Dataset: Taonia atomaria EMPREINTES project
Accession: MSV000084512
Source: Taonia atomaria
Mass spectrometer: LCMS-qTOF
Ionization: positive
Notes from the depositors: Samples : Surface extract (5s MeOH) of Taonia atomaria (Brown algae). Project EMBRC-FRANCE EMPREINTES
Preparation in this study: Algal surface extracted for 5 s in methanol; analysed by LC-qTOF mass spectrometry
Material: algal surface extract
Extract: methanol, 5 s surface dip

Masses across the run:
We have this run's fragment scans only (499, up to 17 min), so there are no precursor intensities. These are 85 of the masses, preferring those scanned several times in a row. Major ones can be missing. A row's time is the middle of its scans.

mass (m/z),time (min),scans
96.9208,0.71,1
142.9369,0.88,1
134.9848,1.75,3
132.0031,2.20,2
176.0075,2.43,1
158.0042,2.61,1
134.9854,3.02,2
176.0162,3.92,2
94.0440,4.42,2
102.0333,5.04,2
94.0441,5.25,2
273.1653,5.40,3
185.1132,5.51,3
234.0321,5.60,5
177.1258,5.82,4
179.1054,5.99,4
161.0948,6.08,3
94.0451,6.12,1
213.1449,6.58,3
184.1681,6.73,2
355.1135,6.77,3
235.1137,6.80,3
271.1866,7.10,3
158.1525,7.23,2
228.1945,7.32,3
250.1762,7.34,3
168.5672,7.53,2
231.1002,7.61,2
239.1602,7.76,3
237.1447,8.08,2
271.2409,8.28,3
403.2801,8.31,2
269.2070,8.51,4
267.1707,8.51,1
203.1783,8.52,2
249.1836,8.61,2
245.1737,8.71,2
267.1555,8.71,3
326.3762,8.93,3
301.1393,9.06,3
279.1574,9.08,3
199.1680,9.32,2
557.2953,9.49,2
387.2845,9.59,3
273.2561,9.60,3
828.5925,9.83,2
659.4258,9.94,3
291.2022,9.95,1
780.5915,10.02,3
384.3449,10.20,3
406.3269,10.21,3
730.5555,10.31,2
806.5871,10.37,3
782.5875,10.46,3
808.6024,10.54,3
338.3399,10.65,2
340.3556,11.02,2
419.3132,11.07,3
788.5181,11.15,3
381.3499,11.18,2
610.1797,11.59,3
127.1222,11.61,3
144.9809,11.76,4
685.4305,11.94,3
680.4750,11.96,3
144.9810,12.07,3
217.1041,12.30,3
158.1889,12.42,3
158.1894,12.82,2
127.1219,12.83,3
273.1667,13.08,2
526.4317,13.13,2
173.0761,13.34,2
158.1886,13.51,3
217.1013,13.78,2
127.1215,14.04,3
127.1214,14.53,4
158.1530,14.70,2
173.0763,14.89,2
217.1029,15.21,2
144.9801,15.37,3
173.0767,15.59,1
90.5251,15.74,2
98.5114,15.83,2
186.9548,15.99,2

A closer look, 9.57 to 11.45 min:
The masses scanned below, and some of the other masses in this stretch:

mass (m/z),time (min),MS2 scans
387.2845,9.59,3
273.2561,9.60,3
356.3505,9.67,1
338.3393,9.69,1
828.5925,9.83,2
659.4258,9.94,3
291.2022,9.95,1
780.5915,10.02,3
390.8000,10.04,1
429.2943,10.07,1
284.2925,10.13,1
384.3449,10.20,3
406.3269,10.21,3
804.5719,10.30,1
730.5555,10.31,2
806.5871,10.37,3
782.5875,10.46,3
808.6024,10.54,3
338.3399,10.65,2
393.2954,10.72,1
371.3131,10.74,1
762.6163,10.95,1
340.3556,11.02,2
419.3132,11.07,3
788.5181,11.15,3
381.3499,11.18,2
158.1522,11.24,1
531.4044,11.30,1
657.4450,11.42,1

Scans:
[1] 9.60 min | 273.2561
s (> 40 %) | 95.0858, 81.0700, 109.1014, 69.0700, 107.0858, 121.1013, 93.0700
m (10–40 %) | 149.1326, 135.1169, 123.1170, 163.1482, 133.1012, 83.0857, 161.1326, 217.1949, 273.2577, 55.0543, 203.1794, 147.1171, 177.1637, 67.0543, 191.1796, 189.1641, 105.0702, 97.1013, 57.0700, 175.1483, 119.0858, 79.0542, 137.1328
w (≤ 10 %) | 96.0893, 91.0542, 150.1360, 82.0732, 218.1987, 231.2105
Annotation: Composition C20H33+; not identified further.

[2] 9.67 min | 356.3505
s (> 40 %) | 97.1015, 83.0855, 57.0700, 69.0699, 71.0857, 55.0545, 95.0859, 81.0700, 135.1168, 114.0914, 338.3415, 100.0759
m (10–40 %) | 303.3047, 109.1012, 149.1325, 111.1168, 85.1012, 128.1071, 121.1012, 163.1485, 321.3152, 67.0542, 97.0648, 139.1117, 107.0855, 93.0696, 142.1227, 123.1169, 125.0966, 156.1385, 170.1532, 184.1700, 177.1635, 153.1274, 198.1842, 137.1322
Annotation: Likely formula C22H45NO2 ([M+H]+, ion C22H46NO2+). Class: Fatty Acyls.

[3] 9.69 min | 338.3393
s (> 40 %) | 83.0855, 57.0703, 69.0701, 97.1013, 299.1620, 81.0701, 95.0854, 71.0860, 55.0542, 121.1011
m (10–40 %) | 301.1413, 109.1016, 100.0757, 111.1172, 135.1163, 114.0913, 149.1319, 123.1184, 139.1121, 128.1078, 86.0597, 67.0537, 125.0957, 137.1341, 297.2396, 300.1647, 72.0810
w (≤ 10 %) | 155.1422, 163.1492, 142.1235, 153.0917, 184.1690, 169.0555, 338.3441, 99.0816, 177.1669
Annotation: Appears at about the same time as scan 2, and together they fit one molecule, C22H45NO2, as [M+H]+ there and [M+H-H2O]+ here. So this ion is probably C22H44NO+.

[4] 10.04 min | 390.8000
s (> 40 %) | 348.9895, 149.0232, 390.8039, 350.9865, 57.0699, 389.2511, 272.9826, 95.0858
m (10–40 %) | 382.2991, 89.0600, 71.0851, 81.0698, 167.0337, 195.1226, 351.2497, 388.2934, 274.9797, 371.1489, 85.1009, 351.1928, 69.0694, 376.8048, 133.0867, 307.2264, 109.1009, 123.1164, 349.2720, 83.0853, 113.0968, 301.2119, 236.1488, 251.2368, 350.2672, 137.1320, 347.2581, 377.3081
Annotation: Small ions: 95.0858 C7H11+, 89.0600 C4H9O2+, 81.0698 C6H9+, 71.0851 C5H11+, 57.0699 C4H9+.

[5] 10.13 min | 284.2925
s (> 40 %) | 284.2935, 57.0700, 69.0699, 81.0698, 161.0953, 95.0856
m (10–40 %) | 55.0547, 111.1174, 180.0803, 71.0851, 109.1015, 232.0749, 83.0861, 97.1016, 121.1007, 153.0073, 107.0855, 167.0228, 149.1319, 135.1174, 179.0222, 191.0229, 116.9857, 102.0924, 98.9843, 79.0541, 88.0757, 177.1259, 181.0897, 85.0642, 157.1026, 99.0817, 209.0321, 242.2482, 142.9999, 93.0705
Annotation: Tentative composition C18H38NO+.

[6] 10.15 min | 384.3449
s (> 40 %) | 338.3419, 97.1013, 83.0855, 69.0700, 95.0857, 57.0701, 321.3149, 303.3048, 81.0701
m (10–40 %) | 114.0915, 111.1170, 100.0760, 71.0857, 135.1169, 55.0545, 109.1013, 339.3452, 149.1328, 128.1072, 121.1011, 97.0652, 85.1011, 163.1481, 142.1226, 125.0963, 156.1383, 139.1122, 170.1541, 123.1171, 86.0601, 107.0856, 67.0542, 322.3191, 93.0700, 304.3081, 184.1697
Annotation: Likely formula C23H45NO3 ([M+H]+, ion C23H46NO3+).

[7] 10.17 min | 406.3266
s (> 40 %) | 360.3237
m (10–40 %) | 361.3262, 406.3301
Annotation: Elutes with scan 6, and together they fit one molecule, C23H45NO3, as [M+H]+ there and [M+Na]+ here. That would make the ion C23H45NNaO3+.

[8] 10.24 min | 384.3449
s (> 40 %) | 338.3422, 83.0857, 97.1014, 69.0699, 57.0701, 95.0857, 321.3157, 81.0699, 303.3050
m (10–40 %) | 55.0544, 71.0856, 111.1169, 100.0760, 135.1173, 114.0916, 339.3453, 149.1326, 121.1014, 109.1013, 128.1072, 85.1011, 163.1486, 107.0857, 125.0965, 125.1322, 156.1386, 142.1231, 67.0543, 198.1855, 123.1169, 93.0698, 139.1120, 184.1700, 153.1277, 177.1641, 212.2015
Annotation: Likely formula C23H45NO3 ([M+H]+, ion C23H46NO3+).

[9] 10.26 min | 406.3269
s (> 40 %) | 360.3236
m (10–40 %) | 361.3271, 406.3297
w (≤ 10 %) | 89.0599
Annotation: Comes out with scan 6, and the two masses fit one molecule, C23H45NO3, as [M+H]+ there and [M+Na]+ here. The ion is then C23H45NNaO3+.

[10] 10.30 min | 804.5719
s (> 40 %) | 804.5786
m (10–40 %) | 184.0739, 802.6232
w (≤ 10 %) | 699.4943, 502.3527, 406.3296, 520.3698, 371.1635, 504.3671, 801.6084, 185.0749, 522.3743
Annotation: Tentative composition C43H83NO10P+. Class: Glycerophospholipids.

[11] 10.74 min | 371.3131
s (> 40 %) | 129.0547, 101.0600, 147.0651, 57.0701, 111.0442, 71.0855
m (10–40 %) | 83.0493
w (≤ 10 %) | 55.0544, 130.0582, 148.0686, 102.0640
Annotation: [M+H]+ of Di(2-ethylhexyl) adipate (C22H42O4); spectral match. C(CCC(=O)OCC(CC)CCCC)CC(=O)OCC(CC)CCCC

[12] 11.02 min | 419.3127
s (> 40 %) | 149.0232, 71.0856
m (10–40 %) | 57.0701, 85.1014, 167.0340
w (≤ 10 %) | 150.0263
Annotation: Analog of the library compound (CC(CC(=O)OCC=CCO)C1CCC2C3CCC4CC(O)CCC4(C)C3CCC12C); mass difference -14.0157, -CH2. So [M+H]+ of C26H42O4. Likely change: one CH2 fewer (demethylated form or lower homolog). The scaffold is a hypothesis.

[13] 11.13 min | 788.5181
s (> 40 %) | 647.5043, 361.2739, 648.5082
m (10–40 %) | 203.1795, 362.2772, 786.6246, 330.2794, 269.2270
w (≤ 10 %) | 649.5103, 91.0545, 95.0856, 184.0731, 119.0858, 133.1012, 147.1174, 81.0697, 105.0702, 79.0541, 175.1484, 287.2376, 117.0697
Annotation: Composition C45H75NO8P+; not identified further. Class: Glycerophospholipids.

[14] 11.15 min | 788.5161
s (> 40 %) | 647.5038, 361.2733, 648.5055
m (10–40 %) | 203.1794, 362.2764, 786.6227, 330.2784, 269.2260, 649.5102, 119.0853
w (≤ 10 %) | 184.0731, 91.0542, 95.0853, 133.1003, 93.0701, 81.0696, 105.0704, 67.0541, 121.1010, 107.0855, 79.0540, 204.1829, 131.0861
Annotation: Composition C45H75NO8P+; not identified further. Class: Glycerophospholipids.

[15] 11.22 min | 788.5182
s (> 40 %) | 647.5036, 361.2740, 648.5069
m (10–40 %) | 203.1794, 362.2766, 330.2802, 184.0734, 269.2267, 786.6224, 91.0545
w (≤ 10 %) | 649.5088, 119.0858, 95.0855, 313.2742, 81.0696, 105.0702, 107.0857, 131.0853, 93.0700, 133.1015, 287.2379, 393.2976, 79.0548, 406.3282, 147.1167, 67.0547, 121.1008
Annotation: Composition C45H75NO8P+; not identified further. Class: Glycerophospholipids.

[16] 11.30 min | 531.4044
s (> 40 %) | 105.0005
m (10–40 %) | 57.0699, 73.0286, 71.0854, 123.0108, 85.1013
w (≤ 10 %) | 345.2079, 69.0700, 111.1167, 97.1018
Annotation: Level 3: C30H58O5S | [M+H]+ | CCCCCCCCCCCCOC(=O)CCSCCC(=O)OCCCCCCC(O)CCCCC or isomer The spectrum does not place double bonds or branches. Class: Carboxylic acids and derivatives.

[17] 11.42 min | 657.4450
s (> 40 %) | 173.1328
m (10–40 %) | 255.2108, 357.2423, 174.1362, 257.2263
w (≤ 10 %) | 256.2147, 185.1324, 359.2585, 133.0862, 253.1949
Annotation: Likely formula C43H60O5 ([M+H]+, ion C43H61O5+). Class: Prenol lipids.
Structure candidates for C43H60O5 [M+H]+, most likely first: 8% CC(C)c1ccc2c(c1)CCC1C(C)(OC(=O)CC(O)COC(=O)C3(C)CCCC4(C)c5ccc(C(C)C)cc5CCC34)CCCC21C | 7% CC(C)c1ccc2c(c1)CCC1C(C)(C(=O)OCC(O)COC(=O)C3(C)CCCC4(C)c5ccc(C(C)C)cc5CCC34)CCCC21C (in silico) | 5% CC(C)c1ccc2c(c1)CCC1C(C)(C(=O)OCC(CO)OC(=O)C3(C)CCCC4(C)c5ccc(C(C)C)cc5CCC34)CCCC21C (in silico) | 80% none of these

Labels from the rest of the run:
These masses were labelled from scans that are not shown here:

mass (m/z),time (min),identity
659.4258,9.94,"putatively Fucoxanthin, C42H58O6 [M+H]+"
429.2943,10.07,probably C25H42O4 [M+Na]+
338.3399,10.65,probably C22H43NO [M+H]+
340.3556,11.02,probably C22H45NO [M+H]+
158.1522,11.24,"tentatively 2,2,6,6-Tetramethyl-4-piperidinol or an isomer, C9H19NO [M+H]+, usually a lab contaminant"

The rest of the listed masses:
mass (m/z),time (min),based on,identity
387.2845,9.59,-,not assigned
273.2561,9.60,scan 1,C20H33+
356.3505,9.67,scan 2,probably C22H45NO2 [M+H]+
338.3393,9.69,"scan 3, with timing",probably [M+H-H2O]+ of the molecule that gives 356.3505 (C22H45NO2)
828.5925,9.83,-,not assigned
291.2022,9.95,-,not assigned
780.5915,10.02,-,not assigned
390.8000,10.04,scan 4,not assigned
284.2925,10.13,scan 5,tentatively C18H38NO+
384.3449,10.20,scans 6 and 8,probably C23H45NO3 [M+H]+
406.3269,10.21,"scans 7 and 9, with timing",probably [M+Na]+ of the molecule that gives 384.3449 (C23H45NO3)
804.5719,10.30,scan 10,tentatively C43H83NO10P+
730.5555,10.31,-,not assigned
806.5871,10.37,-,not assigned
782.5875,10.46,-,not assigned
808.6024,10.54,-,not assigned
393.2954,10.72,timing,"probably [M+Na]+ of the molecule that gives 371.3131 (putatively Di(2-ethylhexyl) adipate), usually a lab contaminant"
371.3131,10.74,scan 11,"putatively Di(2-ethylhexyl) adipate, C22H42O4 [M+H]+, usually a lab contaminant"
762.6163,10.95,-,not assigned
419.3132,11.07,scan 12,probably C26H42O4 [M+H]+
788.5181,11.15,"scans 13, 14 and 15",C45H75NO8P+
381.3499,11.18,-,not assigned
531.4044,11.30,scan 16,"tentatively CCCCCCCCCCCCOC(=O)CCSCCC(=O)OCCCCCCC(O)CCCCC or an isomer, C30H58O5S [M+H]+, usually a lab contaminant"
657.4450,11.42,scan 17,probably C43H60O5 [M+H]+

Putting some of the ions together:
- At 9.67 min, 2 masses probably come from one molecule, C22H45NO2: 356.3505 [M+H]+ and 338.3393 [M+H-H2O]+.
- At 10.20 min, 2 masses probably come from one molecule, C23H45NO3: 384.3449 [M+H]+ and 406.3269 [M+Na]+.
- At 10.74 min, 2 masses probably come from one molecule, putatively Di(2-ethylhexyl) adipate (C22H42O4), usually a lab contaminant: 371.3131 [M+H]+ and 393.2954 [M+Na]+.